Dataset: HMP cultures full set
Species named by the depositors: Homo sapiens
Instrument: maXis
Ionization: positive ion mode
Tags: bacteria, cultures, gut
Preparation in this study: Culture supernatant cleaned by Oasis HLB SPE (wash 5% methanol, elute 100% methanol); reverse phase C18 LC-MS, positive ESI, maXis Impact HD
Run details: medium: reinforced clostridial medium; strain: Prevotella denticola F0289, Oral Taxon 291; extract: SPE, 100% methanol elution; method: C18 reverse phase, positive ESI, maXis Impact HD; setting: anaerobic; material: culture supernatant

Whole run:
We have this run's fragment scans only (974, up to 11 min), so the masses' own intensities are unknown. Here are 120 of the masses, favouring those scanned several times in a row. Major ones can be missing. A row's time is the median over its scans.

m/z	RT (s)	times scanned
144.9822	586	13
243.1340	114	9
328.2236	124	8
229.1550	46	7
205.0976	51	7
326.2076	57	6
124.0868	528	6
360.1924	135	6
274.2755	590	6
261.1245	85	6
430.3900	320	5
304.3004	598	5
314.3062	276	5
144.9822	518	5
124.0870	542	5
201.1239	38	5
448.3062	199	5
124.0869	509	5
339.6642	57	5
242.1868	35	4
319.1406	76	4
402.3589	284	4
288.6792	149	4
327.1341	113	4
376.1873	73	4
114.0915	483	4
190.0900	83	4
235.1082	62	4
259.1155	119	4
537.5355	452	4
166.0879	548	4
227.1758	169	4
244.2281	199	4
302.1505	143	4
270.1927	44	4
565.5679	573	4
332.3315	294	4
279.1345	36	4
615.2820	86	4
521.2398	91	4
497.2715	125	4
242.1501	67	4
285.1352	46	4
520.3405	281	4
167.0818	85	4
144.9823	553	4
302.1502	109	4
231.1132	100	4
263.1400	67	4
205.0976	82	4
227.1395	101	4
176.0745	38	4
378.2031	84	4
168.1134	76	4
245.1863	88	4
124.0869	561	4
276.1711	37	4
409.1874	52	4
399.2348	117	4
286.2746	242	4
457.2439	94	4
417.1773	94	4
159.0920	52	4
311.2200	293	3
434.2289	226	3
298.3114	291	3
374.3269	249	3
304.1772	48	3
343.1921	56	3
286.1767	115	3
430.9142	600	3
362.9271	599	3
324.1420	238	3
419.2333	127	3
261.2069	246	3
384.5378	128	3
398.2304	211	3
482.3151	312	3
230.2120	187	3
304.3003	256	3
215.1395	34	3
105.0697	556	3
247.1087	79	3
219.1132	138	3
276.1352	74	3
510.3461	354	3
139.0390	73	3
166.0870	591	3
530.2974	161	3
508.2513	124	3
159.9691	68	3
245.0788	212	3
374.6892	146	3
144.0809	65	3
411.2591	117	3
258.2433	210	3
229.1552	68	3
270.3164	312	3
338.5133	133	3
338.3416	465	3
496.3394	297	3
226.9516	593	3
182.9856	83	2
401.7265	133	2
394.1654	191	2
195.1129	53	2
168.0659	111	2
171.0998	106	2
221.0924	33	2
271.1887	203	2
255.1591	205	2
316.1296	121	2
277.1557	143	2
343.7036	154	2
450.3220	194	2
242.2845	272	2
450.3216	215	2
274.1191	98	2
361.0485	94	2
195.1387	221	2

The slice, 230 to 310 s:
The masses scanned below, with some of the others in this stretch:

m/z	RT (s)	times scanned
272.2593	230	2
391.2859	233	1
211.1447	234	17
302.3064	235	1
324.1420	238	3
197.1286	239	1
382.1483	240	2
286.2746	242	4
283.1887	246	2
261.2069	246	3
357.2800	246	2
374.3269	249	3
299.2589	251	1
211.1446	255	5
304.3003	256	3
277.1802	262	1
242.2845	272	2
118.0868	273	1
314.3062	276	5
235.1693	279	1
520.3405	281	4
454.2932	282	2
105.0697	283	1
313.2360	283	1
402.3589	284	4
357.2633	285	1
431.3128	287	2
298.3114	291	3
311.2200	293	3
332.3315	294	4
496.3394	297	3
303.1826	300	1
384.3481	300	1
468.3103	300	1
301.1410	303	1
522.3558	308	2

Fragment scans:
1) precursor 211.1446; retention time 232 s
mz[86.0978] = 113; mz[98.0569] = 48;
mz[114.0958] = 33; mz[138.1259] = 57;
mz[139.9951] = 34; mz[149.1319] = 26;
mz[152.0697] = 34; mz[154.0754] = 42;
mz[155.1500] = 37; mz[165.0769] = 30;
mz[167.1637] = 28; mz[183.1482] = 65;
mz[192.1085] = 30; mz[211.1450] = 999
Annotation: The ion is C11H19N2O2+.

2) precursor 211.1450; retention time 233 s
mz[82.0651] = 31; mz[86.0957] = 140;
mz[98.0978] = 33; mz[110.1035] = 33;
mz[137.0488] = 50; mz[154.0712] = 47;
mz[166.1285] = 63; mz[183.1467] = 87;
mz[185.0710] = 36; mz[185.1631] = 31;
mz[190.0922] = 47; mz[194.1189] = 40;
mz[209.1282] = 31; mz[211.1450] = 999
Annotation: Likely formula C11H18N2O2 ([M+H]+, ion C11H19N2O2+).

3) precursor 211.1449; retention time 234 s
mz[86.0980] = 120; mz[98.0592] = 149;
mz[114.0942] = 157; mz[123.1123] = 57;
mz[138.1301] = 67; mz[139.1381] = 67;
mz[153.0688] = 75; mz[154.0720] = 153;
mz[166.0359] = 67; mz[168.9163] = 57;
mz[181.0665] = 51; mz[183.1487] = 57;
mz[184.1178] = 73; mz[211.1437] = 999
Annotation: Ion formula probably C11H19N2O2+.

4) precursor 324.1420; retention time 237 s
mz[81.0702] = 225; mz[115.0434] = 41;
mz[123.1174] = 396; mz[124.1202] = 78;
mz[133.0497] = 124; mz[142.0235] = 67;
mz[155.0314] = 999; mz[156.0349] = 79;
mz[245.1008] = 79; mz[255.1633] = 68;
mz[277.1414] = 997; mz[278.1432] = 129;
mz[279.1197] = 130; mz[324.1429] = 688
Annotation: Likely formula C14H23NO6 ([M+Na]+, ion C14H23NNaO6+). Likely class: Fatty Acyls.
Annotated peaks: 324.1429: C14H23NNaO6+ (precursor); 279.1197: C13H20NaO5+ (CH3NO lost); 155.0314: C5H8NaO4+; 133.0497: C5H9O4+; 123.1174: C9H15+; 81.0702: C6H9+

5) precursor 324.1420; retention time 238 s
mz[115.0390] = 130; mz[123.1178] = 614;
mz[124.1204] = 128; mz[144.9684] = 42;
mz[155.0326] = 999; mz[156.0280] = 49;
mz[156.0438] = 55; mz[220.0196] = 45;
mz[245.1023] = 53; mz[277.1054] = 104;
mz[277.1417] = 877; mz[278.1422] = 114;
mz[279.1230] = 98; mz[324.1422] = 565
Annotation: Likely formula C14H23NO6 ([M+Na]+, ion C14H23NNaO6+).

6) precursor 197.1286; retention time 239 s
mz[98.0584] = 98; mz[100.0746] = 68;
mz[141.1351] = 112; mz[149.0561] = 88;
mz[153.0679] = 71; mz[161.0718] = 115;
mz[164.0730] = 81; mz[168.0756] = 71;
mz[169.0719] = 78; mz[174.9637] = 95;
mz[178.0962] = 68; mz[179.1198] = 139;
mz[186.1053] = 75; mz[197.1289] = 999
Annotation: Likely formula C10H16N2O2 ([M+H]+, ion C10H17N2O2+).

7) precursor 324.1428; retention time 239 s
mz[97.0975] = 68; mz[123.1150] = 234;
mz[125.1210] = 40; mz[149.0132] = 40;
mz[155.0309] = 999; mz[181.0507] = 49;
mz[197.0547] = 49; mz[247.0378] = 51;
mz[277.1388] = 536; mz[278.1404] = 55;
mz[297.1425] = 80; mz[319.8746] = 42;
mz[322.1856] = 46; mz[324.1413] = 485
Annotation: Likely formula C14H23NO6 ([M+Na]+, ion C14H23NNaO6+). A better scan would help confirm this.
Annotated peaks: 324.1413: C14H23NNaO6+ (precursor); 155.0309: C5H8NaO4+

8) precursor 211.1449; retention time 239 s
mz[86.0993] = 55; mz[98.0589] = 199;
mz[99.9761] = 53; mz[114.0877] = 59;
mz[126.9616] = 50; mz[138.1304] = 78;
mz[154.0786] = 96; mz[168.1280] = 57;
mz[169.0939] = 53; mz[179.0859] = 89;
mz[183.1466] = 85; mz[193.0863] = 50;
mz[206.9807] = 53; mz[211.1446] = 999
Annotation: Tentatively Cyclo(proline-leucine), CC(C)CC1NC(=O)C2CCCN2C1=O or a related isomer (C11H18N2O2, [M+H]+).

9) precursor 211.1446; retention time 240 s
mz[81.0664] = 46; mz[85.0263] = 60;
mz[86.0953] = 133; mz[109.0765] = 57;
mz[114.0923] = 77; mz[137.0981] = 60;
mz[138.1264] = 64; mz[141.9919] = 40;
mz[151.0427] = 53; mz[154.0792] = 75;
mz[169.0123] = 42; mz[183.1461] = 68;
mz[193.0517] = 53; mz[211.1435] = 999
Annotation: Likely formula C11H18N2O2 ([M+H]+, ion C11H19N2O2+).

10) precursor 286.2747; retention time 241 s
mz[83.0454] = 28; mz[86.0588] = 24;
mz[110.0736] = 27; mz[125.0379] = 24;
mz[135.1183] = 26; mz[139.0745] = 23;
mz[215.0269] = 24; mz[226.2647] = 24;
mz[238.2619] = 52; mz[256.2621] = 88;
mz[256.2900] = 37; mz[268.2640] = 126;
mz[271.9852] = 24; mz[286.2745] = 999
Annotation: Likely formula C17H35NO2 ([M+H]+, ion C17H36NO2+).

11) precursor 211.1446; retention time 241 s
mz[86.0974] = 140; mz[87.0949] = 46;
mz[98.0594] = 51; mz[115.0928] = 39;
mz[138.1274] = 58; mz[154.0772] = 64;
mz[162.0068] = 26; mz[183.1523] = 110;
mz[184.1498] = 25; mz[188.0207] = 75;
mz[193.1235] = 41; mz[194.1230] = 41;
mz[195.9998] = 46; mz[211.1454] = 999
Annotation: Fragments with one fitting formula: 138.1274 C9H16N+, 86.0974 C5H12N+. Often a marker: 86.0974 (leucine or isoleucine immonium); isomers are possible. No formula scored well. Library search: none.

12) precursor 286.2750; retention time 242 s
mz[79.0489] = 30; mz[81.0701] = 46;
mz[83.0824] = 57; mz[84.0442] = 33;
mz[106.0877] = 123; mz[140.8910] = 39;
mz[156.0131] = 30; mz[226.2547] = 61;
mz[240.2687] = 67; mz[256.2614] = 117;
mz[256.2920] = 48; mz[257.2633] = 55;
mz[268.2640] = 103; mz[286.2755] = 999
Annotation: Ion formula probably C17H36NO2+.

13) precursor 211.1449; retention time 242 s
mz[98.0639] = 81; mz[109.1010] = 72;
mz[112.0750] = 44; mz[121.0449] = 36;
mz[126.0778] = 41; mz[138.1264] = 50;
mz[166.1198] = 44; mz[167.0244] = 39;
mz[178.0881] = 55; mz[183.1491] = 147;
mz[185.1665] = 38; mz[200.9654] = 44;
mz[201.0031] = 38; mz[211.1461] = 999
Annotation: Losses from the precursor: CO to 183.1491. Fragments with one fitting formula: 109.1010 C8H13+. No formula scored well. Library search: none.

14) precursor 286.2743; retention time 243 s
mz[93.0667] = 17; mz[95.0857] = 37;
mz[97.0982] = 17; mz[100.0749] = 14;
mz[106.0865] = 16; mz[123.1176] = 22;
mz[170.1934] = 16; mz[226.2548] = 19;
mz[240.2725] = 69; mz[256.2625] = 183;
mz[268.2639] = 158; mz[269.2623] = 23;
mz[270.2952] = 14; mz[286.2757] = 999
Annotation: Likely formula C17H35NO2 ([M+H]+, ion C17H36NO2+).
Candidates for C17H35NO2 [M+H]+, with the chance of each: 3-dehydro-15-methylhexadecasphinganine, CC(C)CCCCCCCCCCCC(=O)C(N)CO: 15%; not listed: 85%
Annotated peaks: 286.2757: C17H36NO2+ (precursor); 268.2639: C17H34NO+ (H2O lost); 256.2625: C16H34NO+ (CH2O lost); 123.1176: C9H15+; 106.0865: C4H12NO2+; 100.0749: C5H10NO+; 95.0857: C7H11+

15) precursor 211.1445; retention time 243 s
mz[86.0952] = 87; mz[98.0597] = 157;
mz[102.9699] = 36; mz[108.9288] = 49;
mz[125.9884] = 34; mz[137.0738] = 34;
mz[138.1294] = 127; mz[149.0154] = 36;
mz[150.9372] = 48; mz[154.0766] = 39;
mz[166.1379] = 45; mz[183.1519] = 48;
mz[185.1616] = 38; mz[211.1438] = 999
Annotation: Tentatively Cyclo(proline-leucine), CC(C)CC1NC(=O)C2CCCN2C1=O or a related isomer (C11H18N2O2, [M+H]+).

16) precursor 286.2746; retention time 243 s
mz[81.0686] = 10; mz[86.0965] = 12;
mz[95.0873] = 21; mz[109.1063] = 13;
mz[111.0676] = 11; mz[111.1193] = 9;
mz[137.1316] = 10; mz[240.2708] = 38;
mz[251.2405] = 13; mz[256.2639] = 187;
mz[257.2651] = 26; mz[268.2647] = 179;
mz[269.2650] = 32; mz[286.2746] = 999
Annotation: The ion is C17H36NO2+. A better scan would help confirm this.
Annotated peaks: 286.2746: C17H36NO2+ (precursor); 268.2647: C17H34NO+ (H2O lost); 256.2639: C16H34NO+ (CH2O lost); 137.1316: C10H17+; 86.0965: C5H12N+; 81.0686: C6H9+

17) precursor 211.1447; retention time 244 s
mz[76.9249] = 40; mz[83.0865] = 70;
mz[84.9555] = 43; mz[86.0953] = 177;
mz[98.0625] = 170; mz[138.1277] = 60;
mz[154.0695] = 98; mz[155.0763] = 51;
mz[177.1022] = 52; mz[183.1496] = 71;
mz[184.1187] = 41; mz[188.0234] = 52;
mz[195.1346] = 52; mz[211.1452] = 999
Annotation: Tentatively Cyclo(proline-leucine), CC(C)CC1NC(=O)C2CCCN2C1=O or a related isomer (C11H18N2O2, [M+H]+).

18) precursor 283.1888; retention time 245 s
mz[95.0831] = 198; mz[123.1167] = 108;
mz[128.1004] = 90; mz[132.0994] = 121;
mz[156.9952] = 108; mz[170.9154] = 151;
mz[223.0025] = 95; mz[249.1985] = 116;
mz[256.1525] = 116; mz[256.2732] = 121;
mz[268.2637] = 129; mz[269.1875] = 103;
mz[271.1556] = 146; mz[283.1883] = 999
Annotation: Ion formula probably C14H28NaO4+. This ion alone may not settle the call.

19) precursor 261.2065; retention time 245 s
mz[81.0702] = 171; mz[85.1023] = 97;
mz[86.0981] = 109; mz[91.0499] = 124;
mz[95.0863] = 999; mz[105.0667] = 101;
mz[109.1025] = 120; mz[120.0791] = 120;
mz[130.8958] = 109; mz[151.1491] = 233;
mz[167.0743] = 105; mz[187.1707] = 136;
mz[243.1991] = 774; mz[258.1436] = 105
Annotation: No formula scored well. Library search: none.

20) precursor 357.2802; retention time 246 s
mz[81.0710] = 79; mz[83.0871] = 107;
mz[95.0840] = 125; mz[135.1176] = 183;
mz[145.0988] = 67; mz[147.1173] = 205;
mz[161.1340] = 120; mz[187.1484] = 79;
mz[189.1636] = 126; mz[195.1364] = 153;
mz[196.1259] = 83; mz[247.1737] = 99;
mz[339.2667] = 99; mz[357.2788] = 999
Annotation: The ion is C24H37O2+.

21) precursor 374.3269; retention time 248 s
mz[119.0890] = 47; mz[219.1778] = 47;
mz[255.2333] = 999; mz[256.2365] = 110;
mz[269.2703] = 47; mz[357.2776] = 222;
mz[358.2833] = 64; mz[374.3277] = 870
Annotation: Ion formula probably C21H44NO4+. A better scan would help confirm this.

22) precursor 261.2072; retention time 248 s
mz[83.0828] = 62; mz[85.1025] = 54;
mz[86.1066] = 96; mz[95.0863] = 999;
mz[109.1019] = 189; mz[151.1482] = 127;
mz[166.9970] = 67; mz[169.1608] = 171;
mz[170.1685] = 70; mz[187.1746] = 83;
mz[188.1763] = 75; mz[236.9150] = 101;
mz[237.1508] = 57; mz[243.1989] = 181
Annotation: Likely the lipid MG 11:0 (C14H28O4, [M+H]+).
Annotated peaks: 151.1482: C11H19+; 109.1019: C8H13+; 95.0863: C7H11+

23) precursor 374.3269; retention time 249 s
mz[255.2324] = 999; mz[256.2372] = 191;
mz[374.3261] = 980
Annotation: Likely bis(2-hydroxyethyl)-methyl-(2-tetradecanoyloxyethyl)azanium, CCCCCCCCCCCCCC(=O)OCC[N+](C)(CCO)CCO or a close isomer (C21H44NO4, [M]+).
Annotated peaks: 374.3261: C21H44NO4+ (precursor); 255.2324: C16H31O2+

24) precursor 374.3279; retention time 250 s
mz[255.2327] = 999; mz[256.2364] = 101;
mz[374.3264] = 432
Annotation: The ion is C21H44NO4+. A better scan would help confirm this.
Annotated peaks: 374.3264: C21H44NO4+ (precursor); 255.2327: C16H31O2+

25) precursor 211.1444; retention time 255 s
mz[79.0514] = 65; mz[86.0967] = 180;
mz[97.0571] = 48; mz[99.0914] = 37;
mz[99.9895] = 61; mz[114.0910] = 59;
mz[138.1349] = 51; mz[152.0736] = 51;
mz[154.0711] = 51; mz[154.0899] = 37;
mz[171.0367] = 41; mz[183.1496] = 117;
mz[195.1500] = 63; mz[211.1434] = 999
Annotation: Likely formula C11H18N2O2 ([M+H]+, ion C11H19N2O2+).

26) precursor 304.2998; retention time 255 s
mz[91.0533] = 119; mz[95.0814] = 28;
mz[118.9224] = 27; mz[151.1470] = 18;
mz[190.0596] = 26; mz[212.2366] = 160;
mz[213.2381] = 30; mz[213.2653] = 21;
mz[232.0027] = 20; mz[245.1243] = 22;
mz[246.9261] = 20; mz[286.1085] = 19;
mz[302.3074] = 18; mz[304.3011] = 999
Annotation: Tentatively Benzododecinium, CCCCCCCCCCCC[N+](C)(C)Cc1ccccc1 or a related isomer (C21H38N, [M]+).

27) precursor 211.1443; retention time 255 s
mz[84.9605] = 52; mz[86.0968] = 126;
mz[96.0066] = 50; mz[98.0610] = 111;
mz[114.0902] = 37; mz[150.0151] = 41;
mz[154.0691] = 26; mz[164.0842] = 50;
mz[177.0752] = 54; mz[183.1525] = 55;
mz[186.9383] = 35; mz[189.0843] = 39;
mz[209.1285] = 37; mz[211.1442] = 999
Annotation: Likely formula C11H18N2O2 ([M+H]+, ion C11H19N2O2+).

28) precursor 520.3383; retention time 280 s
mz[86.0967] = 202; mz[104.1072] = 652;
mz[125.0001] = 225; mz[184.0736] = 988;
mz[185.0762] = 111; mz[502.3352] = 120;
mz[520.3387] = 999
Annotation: Fragments are those of a lysophosphatidylcholine. Mass fits LPC 18:2, C26H50NO7P, as [M+H]+.
Annotated peaks: 520.3387: C26H51NO7P+ (precursor); 184.0736: C5H15NO4P+; 125.0001: C2H6O4P+; 104.1072: C5H14NO+; 86.0967: C5H12N+

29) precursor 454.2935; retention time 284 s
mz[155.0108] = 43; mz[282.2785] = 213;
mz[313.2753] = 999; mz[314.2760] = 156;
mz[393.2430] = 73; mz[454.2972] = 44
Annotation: lysophosphatidylethanolamine; LPE 16:0; C21H44NO7P; [M+H]+.
Annotated peaks: 282.2785: C18H36NO+; 155.0108: C3H8O5P+

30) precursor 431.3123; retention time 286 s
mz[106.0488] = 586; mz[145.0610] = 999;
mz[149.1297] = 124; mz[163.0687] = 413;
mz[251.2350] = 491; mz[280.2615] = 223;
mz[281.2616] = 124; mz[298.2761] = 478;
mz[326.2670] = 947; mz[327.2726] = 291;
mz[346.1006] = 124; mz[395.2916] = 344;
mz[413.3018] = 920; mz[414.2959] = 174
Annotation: Likely formula C22H42N2O6 ([M+H]+, ion C22H43N2O6+). Likely class: Carboxylic acids and derivatives.
Candidates for C22H42N2O6 [M+H]+, with the chance of each: N-3-hydroxy-13-methyl-hexadecanoyl glycyl-serine, CC(C)CCCCCCCCCCCC(O)CC(=O)NCC(=O)NC(CO)C(=O)O: 46%; CCCCCCCCCCCCCCC(O)CC(=O)NCC(=O)NC(CO)C(=O)O (in silico): 4%; not listed: 50%
Annotated peaks: 413.3018: C22H41N2O5+ (H2O lost); 395.2916: C22H39N2O4+ (2 H2O lost); 326.2670: C19H36NO3+; 280.2615: C18H34NO+; 251.2350: C17H31O+; 145.0610: C5H9N2O3+; 106.0488: C3H8NO3+

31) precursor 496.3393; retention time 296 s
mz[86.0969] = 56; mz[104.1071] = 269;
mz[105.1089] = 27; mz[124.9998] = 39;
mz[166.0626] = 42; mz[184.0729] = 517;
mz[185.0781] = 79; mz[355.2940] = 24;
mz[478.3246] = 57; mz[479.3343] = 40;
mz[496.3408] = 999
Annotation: Lipid: LPC 16:0 (C24H50NO7P, [M+H]+). Branching and the place of the chain on the backbone are not determined.
Annotated peaks: 496.3408: C24H51NO7P+ (precursor); 478.3246: C24H49NO6P+ (H2O lost); 184.0729: C5H15NO4P+; 166.0626: C5H13NO3P+; 124.9998: C2H6O4P+; 104.1071: C5H14NO+; 86.0969: C5H12N+

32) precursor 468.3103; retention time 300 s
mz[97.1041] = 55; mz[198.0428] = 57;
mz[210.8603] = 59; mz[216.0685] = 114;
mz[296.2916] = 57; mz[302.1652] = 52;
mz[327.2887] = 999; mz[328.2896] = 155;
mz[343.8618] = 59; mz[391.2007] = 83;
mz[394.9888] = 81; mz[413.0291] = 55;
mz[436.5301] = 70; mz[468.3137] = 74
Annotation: LPE 17:0, C22H46NO7P, [M+H]+; lysophosphatidylethanolamine by its class-specific fragments.
Annotated peaks: 327.2887: C20H39O3+; 296.2916: C19H38NO+

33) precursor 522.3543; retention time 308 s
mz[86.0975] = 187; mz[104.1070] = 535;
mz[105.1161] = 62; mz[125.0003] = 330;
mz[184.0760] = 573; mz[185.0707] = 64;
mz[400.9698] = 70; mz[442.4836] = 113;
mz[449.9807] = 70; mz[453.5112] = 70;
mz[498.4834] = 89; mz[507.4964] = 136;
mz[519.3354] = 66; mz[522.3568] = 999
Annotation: The ion is C26H53NO7P+. Likely class: Glycerophospholipids.
Annotated peaks: 522.3568: C26H53NO7P+ (precursor); 184.0760: C12H10NO+; 125.0003: C2H6O4P+; 104.1070: C5H14NO+

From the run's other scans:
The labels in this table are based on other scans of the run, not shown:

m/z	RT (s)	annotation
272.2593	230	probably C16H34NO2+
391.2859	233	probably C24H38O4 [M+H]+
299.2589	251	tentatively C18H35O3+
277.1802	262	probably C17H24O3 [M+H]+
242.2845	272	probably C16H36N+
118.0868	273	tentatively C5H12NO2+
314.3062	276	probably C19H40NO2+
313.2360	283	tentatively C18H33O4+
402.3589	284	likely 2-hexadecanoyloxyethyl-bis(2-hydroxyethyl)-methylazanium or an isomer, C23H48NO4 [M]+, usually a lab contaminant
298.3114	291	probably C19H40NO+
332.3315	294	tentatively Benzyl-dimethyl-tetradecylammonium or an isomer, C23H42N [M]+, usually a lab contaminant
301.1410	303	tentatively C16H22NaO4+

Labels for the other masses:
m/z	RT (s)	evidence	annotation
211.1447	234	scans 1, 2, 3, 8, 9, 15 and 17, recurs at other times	tentatively Cyclo(proline-leucine) or an isomer, C11H18N2O2 [M+H]+ (perhaps background, or a peak's tail)
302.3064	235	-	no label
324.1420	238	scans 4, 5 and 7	probably C14H23NO6 [M+Na]+
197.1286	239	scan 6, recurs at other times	probably C10H16N2O2 [M+H]+ (perhaps background, or a peak's tail)
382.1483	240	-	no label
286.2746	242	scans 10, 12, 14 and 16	probably C17H35NO2 [M+H]+
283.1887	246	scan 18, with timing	probably [M+Na]+ of the molecule that gives 261.2069 (likely MG 11:0)
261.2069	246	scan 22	likely MG 11:0, C14H28O4 [M+H]+
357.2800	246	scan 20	probably C24H37O2+
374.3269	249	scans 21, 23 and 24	likely bis(2-hydroxyethyl)-methyl-(2-tetradecanoyloxyethyl)azanium or an isomer, C21H44NO4 [M]+, usually a lab contaminant
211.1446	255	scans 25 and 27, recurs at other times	probably C11H18N2O2 [M+H]+ (perhaps background, or a peak's tail)
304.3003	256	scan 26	tentatively Benzododecinium or an isomer, C21H38N [M]+, usually a lab contaminant
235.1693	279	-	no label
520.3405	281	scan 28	LPC 18:2, C26H50NO7P [M+H]+
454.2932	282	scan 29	LPE 16:0, C21H44NO7P [M+H]+
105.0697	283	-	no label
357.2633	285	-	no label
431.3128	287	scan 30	probably C22H42N2O6 [M+H]+
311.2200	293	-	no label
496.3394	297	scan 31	LPC 16:0, C24H50NO7P [M+H]+
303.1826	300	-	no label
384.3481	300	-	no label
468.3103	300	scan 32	LPE 17:0, C22H46NO7P [M+H]+
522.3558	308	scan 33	C26H53NO7P+

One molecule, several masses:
- At 246 s, 2 masses probably come from one molecule, likely MG 11:0 (C14H28O4): 261.2069 [M+H]+ and 283.1887 [M+Na]+.